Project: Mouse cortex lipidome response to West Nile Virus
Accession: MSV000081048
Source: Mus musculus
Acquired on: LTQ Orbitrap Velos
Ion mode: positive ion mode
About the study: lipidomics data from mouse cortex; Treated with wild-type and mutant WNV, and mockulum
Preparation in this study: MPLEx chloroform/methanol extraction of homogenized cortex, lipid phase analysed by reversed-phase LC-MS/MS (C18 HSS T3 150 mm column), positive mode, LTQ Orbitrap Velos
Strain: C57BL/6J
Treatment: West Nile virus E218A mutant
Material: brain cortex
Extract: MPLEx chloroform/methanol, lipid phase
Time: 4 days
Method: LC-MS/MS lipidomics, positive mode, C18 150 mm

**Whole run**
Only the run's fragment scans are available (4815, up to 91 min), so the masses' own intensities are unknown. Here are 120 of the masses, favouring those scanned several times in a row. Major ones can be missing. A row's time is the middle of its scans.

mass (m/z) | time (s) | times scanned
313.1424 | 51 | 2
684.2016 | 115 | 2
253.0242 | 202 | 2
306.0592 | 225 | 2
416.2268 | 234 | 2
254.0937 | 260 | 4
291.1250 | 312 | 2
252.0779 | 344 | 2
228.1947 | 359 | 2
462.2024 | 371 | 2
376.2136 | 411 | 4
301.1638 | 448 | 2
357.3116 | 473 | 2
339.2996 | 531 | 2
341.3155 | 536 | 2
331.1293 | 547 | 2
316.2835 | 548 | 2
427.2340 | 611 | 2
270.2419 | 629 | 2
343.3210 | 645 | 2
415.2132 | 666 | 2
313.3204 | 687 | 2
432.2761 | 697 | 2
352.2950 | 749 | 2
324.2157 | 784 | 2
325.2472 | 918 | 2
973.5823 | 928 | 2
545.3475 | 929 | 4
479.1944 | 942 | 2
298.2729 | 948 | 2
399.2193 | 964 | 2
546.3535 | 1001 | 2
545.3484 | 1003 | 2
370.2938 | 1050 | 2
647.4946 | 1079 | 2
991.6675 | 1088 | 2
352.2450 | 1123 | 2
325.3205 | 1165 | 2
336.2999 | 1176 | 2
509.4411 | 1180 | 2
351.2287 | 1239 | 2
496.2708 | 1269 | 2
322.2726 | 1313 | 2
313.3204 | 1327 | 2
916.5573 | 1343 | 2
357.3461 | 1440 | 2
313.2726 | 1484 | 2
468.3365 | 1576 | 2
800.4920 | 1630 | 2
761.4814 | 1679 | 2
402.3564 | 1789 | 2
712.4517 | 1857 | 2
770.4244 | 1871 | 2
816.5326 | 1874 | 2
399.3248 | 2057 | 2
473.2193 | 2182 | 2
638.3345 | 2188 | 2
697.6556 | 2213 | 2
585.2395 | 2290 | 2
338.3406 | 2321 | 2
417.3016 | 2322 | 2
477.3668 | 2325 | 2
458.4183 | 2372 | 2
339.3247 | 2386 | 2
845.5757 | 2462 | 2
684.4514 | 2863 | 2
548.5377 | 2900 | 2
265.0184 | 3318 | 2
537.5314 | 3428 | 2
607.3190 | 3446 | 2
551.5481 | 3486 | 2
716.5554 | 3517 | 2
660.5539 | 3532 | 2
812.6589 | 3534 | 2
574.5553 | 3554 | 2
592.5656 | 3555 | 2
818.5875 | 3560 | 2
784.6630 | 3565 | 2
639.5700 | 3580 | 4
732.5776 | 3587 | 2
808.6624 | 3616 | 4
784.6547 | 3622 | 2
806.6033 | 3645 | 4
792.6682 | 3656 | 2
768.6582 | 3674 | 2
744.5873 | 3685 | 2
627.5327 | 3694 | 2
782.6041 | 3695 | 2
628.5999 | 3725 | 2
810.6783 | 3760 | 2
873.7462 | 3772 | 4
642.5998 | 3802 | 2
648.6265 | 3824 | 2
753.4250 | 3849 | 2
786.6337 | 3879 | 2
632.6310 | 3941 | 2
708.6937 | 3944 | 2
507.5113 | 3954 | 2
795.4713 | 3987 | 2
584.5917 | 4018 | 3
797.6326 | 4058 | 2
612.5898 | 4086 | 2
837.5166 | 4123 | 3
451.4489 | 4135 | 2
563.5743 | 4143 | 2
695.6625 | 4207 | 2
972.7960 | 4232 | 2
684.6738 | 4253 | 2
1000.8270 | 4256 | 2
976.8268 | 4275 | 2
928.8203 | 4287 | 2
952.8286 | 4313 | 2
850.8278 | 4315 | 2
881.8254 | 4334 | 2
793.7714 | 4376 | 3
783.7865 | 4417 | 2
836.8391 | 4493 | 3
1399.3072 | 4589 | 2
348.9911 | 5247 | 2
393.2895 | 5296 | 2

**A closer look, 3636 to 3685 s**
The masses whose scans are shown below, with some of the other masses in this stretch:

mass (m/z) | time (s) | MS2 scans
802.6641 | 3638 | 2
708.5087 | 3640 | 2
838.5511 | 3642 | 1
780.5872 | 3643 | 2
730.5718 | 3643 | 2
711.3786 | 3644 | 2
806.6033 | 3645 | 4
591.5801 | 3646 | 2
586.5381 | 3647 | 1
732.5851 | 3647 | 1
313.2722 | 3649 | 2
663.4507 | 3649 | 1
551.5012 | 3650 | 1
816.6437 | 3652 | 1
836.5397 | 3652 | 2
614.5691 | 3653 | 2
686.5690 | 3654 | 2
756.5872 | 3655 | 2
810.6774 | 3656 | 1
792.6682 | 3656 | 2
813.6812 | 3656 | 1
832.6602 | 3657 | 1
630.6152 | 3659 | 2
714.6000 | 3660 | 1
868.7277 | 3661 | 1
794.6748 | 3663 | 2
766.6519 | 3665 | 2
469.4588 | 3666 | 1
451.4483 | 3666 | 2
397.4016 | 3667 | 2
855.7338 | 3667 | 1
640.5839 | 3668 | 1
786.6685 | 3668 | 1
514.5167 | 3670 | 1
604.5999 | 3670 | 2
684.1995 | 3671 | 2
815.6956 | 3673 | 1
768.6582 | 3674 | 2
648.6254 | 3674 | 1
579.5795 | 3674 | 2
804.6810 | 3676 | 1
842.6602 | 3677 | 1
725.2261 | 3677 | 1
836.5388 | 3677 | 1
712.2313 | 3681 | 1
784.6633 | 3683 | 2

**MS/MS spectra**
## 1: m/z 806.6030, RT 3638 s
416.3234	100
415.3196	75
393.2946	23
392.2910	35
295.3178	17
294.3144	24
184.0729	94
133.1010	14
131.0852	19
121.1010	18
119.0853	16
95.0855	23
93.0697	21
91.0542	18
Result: Tentative composition C47H85NO7P+. (p = 0.88). Likely class: Glycerophospholipids.
Peak formulas, by exact mass:
- 91.0542 = C7H7+
- 93.0697 = C7H9+
- 95.0855 = C7H11+
- 119.0853 = C9H11+
- 121.1010 = C9H13+
- 131.0852 = C10H11+
- 133.1010 = C10H13+
- 184.0729 = C5H15NO4P+
- 294.3144 = C20H40N+
- 392.2910 = C20H43NO4P+
- 415.3196 = C27H43O3+

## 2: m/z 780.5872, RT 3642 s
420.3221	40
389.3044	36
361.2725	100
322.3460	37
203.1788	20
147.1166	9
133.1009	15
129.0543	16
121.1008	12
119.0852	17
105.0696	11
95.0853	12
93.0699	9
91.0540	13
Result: Composition C45H83NO7P+; not identified further. (p = 1.00). Likely class: Glycerophospholipids.
Peak formulas, by exact mass:
- 91.0540 = C7H7+
- 93.0699 = C7H9+
- 95.0853 = C7H11+
- 105.0696 = C8H9+
- 119.0852 = C9H11+
- 121.1008 = C9H13+
- 129.0543 = C6H9O3+
- 133.1009 = C10H13+
- 147.1166 = C11H15+
- 203.1788 = C15H23+
- 322.3460 = C22H44N+
- 361.2725 = C23H37O3+
- 389.3044 = C25H41O3+
- 420.3221 = C22H47NO4P+

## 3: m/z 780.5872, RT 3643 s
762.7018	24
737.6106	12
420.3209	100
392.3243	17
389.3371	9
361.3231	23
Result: Tentative composition C45H83NO7P+. (p = 0.84). Likely class: Glycerophospholipids.
Peak formulas, by exact mass:
- 420.3209 = C26H44O4+•

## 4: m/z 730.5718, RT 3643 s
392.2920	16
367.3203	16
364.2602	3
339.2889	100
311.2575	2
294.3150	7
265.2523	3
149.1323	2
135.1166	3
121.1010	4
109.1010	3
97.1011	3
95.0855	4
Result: Composition C41H81NO7P+; not identified further. (p = 0.99). Likely class: Glycerophospholipids.
Peak formulas, by exact mass:
- 294.3150 = C20H40N+
- 339.2889 = C21H39O3+
- 367.3203 = C23H43O3+
- 392.2920 = C20H43NO4P+

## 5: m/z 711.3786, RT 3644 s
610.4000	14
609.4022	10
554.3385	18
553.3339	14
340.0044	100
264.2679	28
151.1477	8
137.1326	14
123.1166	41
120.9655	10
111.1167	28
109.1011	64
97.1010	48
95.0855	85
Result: Small ions: 151.1477 C11H19+, 137.1326 C10H17+, 123.1166 C9H15+, 111.1167 C8H15+, 109.1011 C8H13+, 97.1010 C7H13+, 95.0855 C7H11+.

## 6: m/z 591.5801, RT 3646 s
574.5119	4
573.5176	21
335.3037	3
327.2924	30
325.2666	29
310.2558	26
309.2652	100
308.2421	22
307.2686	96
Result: Tentative composition C38H75N2O2+.

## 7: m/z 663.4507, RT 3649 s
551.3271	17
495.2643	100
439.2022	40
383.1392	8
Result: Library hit: Tris(2,4-di-tert-butylphenyl)phosphate; C42H63O4P; [M+H]+; CC(C)(C)c1ccc(OP(=O)(Oc2ccc(C(C)(C)C)cc2C(C)(C)C)Oc2ccc(C(C)(C)C)cc2C(C)(C)C)c(C(C)(C)C)c1. Belongs to Organic acids and derivatives > Organic phosphoric acids and derivatives.
Peak formulas, by exact mass:
- 383.1392 = C22H24O4P+
- 439.2022 = C26H32O4P+
- 495.2643 = C30H40O4P+
- 551.3271 = C34H48O4P+

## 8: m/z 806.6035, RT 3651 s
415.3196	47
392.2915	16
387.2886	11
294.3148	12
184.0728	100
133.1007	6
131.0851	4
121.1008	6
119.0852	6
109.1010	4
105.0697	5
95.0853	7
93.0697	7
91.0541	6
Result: Tentative composition C47H85NO7P+. (p = 0.69).
Peak formulas, by exact mass:
- 91.0541 = C7H7+
- 93.0697 = C7H9+
- 95.0853 = C7H11+
- 105.0697 = C8H9+
- 109.1010 = C8H13+
- 119.0852 = C9H11+
- 121.1008 = C9H13+
- 131.0851 = C10H11+
- 133.1007 = C10H13+
- 184.0728 = C5H15NO4P+
- 294.3148 = C20H40N+
- 387.2886 = C25H39O3+
- 392.2915 = C20H43NO4P+
- 415.3196 = C27H43O3+

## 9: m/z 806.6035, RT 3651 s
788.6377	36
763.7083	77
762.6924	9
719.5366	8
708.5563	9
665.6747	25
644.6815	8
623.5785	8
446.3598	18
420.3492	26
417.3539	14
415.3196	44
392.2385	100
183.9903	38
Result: Tentative composition C47H85NO7P+.

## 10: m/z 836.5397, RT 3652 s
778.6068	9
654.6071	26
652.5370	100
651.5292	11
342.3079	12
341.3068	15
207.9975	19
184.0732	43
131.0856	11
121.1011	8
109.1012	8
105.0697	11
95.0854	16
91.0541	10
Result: Tentative composition C46H79NO10P+.

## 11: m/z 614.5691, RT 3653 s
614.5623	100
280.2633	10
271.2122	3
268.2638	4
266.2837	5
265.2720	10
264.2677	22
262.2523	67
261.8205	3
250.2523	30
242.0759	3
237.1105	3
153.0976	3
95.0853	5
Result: Tentative formulas, best first: C37H76NO5+, score 0.81. If C37H76NO5+: peaks explained: 280.2633 C18H34NO+, 268.2638 C17H34NO+, 266.2837 C18H36N+, 264.2677 C18H34N+, 262.2523 C18H32N+, 250.2523 C17H32N+, 95.0853 C7H11+.

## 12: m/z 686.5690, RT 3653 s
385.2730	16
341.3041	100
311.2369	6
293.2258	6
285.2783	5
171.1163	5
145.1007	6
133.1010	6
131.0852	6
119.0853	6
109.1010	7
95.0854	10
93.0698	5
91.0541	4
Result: DG 18:0_22:6, C43H72O5, [M+NH4]+ (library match). Compound class: diacylglycerol.
Peak formulas, by exact mass:
- 91.0541 = C7H7+
- 93.0698 = C7H9+
- 95.0854 = C7H11+
- 109.1010 = C8H13+
- 119.0853 = C9H11+
- 131.0852 = C10H11+
- 133.1010 = C10H13+
- 145.1007 = C11H13+
- 171.1163 = C13H15+
- 285.2783 = C18H37O2+
- 293.2258 = C22H29+
- 311.2369 = C22H31O+
- 341.3041 = C21H41O3+
- 385.2730 = C25H37O3+

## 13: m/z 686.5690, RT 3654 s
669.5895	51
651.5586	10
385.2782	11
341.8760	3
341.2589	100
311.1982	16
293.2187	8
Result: Composition C43H76NO5+; not identified further. A better scan would help confirm this.

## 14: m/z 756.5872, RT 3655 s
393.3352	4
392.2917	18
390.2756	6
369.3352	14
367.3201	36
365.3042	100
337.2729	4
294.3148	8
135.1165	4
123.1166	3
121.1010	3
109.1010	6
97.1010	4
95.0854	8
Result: Composition C43H83NO7P+; not identified further. (p = 1.00). Likely class: Glycerophospholipids.
Peak formulas, by exact mass:
- 95.0854 = C7H11+
- 109.1010 = C8H13+
- 294.3148 = C20H40N+
- 365.3042 = C23H41O3+
- 367.3201 = C23H43O3+
- 369.3352 = C23H45O3+
- 390.2756 = C20H41NO4P+
- 392.2917 = C20H43NO4P+
- 393.3352 = C25H45O3+

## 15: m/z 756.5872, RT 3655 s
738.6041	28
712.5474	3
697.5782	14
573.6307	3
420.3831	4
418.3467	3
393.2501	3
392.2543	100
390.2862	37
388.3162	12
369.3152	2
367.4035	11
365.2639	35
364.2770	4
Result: Tentative composition C43H83NO7P+. A better scan would help confirm this.

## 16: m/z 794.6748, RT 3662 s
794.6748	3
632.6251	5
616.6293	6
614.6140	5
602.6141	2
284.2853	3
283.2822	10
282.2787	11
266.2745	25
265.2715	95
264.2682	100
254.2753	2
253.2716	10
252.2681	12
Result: Tentative composition C48H90NO7+. What was isolated is the M+2 isotope of that ion.

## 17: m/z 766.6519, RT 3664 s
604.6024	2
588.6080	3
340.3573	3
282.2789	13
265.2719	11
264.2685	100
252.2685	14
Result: Ion C46H88NO7+, likely [M+H-H2O]+ of C46H89NO8; structure open. (p = 0.99). Likely class: Sphingolipids.
Peak formulas, by exact mass:
- 252.2685 = C17H34N+
- 264.2685 = C18H34N+
- 282.2789 = C18H36NO+

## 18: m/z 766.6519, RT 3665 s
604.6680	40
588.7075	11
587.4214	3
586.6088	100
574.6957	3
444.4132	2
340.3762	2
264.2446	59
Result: Composition C46H88NO7+; not identified further. A better scan would help confirm this.

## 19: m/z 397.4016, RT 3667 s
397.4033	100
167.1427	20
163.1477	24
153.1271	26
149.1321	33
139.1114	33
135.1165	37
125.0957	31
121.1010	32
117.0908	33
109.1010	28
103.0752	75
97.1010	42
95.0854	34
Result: Ion C26H53O2+, likely [M+H]+ of C26H52O2; structure open. (p = 0.85). Likely class: Fatty Acyls.
Ranked candidates for C26H52O2 [M+H]+:
- Methyl pentacosanoate, CCCCCCCCCCCCCCCCCCCCCCCCC(=O)OC, p=11%
- Ethyl tetracosanoate, CCCCCCCCCCCCCCCCCCCCCCCC(=O)OCC, p=4%
- octyl octadecanoate, CCCCCCCCCCCCCCCCCC(=O)OCCCCCCCC, p=3%
- something else, p=82%
Peak formulas, by exact mass:
- 95.0854 = C7H11+
- 97.1010 = C7H13+
- 103.0752 = C5H11O2+
- 109.1010 = C8H13+
- 117.0908 = C6H13O2+
- 121.1010 = C9H13+
- 125.0957 = C8H13O+
- 135.1165 = C10H15+
- 139.1114 = C9H15O+
- 149.1321 = C11H17+
- 153.1271 = C10H17O+
- 163.1477 = C12H19+
- 167.1427 = C11H19O+
- 397.4033 = C26H53O2+ precursor

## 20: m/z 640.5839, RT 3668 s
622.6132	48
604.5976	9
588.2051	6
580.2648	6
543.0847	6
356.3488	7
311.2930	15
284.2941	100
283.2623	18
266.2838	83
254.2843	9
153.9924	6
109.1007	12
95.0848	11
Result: Composition C39H78NO5+; not identified further. (p = 0.98). Likely class: Glycerolipids.
Peak formulas, by exact mass:
- 95.0848 = C7H11+
- 109.1007 = C8H13+
- 254.2843 = C17H36N+
- 266.2838 = C18H36N+
- 283.2623 = C18H35O2+
- 284.2941 = C18H38NO+
- 311.2930 = C20H39O2+

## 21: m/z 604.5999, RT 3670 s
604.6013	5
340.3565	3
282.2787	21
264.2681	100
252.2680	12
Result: Fragments are those of a ceramide. Mass fits Cer 18:1;O2/22:0, C40H79NO3, as [M+H-H2O]+. Double-bond positions are not determined.
Peak formulas, by exact mass:
- 252.2680 = C17H34N+
- 264.2681 = C18H34N+
- 282.2787 = C18H36NO+
- 604.6013 = C40H78NO2+ precursor

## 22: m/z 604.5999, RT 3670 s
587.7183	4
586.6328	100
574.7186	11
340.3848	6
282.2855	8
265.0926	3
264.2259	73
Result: Tentative composition C40H78NO2+. A better scan would help confirm this. Some main peaks are unassigned, so the spectrum may be mixed.

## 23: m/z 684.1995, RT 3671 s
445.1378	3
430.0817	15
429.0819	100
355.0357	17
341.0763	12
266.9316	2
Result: Likely siloxane background ion. A better scan would help confirm this. (p = 0.93)

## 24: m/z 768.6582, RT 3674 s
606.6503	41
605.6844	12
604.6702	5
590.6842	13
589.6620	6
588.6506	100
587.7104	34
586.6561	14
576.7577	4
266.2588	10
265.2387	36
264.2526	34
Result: Tentative composition C46H88NO7+. What was isolated is the M+2 isotope of that ion.

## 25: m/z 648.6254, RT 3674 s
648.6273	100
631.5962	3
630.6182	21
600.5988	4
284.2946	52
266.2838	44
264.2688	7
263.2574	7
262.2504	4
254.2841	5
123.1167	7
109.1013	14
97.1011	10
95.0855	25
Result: Ion C42H82NO3+, likely [M+H]+ of C42H81NO3; structure open. (p = 0.91). Likely class: Sphingolipids.
Peak formulas, by exact mass:
- 95.0855 = C7H11+
- 97.1011 = C7H13+
- 109.1013 = C8H13+
- 123.1167 = C9H15+
- 254.2841 = C17H36N+
- 264.2688 = C18H34N+
- 266.2838 = C18H36N+
- 284.2946 = C18H38NO+
- 630.6182 = C42H80NO2+
- 648.6273 = C42H82NO3+ precursor

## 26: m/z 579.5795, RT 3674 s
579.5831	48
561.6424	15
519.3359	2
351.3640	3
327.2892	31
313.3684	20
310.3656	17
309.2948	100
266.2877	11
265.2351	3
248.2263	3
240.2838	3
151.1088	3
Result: Composition C37H75N2O2+; not identified further. A better scan would help confirm this. Some main peaks are unassigned, so the spectrum may be mixed.

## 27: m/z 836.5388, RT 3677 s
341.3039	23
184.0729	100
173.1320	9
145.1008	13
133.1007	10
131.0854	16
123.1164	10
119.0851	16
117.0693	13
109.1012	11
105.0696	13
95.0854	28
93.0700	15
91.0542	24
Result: Lipid PS 40:6 (C46H78NO10P, [M+H]+); chains and positions are not fixed. (p = 0.94).
Peak formulas, by exact mass:
- 91.0542 = C7H7+
- 93.0700 = C7H9+
- 95.0854 = C7H11+
- 105.0696 = C8H9+
- 109.1012 = C8H13+
- 117.0693 = C9H9+
- 119.0851 = C9H11+
- 123.1164 = C9H15+
- 131.0854 = C10H11+
- 133.1007 = C10H13+
- 145.1008 = C11H13+
- 173.1320 = C13H17+
- 184.0729 = C5H15NO4P+
- 341.3039 = C21H41O3+

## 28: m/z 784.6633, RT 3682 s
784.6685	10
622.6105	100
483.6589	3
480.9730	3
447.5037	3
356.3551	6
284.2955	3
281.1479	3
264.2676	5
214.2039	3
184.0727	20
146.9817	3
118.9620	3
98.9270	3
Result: Tentatively the lipid HexCer 40:0;O3 (C46H91NO9, [M+H-H2O]+). A better scan would help confirm this. (p = 0.67).
Peak formulas, by exact mass:
- 264.2676 = C18H34N+
- 622.6105 = C40H80NO3+
- 784.6685 = C46H90NO8+ precursor

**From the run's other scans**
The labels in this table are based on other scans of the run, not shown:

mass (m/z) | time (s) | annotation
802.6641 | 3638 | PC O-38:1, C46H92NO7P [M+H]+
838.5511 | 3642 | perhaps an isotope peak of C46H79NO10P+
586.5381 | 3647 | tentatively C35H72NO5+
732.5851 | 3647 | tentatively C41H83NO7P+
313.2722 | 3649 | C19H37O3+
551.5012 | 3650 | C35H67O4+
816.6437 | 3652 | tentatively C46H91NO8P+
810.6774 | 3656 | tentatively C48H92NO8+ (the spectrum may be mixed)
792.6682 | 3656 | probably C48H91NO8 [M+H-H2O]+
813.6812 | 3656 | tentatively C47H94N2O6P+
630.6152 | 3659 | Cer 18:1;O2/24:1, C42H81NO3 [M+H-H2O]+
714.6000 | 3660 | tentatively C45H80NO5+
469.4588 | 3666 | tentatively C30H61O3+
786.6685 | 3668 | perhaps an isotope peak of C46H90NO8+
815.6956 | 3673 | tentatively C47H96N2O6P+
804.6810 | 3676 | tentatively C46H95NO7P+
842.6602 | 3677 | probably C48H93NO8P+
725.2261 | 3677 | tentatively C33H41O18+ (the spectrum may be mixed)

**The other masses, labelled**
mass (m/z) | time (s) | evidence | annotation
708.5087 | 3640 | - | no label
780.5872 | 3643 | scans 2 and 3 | C45H83NO7P+
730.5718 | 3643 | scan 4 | C41H81NO7P+
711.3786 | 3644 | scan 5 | no label
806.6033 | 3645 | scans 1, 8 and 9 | tentatively C47H85NO7P+
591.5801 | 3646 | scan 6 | tentatively C38H75N2O2+
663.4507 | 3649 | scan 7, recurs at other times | putatively Tris(2,4-di-tert-butylphenyl)phosphate, C42H63O4P [M+H]+, usually a lab contaminant (perhaps background, or a peak's tail)
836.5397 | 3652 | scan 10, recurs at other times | tentatively C46H79NO10P+ (perhaps background, or a peak's tail)
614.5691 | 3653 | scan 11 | no label
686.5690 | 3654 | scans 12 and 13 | putatively DG 18:0_22:6, C43H72O5 [M+NH4]+
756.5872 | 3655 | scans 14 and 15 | C43H83NO7P+
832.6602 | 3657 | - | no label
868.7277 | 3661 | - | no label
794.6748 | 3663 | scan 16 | perhaps an isotope peak of C48H90NO7+
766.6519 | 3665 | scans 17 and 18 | probably C46H89NO8 [M+H-H2O]+
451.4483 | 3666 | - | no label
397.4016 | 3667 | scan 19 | probably C26H52O2 [M+H]+
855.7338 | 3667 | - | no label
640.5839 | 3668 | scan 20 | C39H78NO5+
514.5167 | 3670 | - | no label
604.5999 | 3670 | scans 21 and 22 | Cer 18:1;O2/22:0, C40H79NO3 [M+H-H2O]+
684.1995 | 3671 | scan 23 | probably a siloxane background ion
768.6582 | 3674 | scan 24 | perhaps an isotope peak of C46H88NO7+
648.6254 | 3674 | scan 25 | probably C42H81NO3 [M+H]+
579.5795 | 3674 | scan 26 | probably C37H75N2O2+ (the spectrum may be mixed)
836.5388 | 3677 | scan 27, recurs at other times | PS 40:6, C46H78NO10P [M+H]+ (perhaps background, or a peak's tail)
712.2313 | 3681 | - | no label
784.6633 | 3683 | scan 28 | tentatively HexCer 40:0;O3, C46H91NO9 [M+H-H2O]+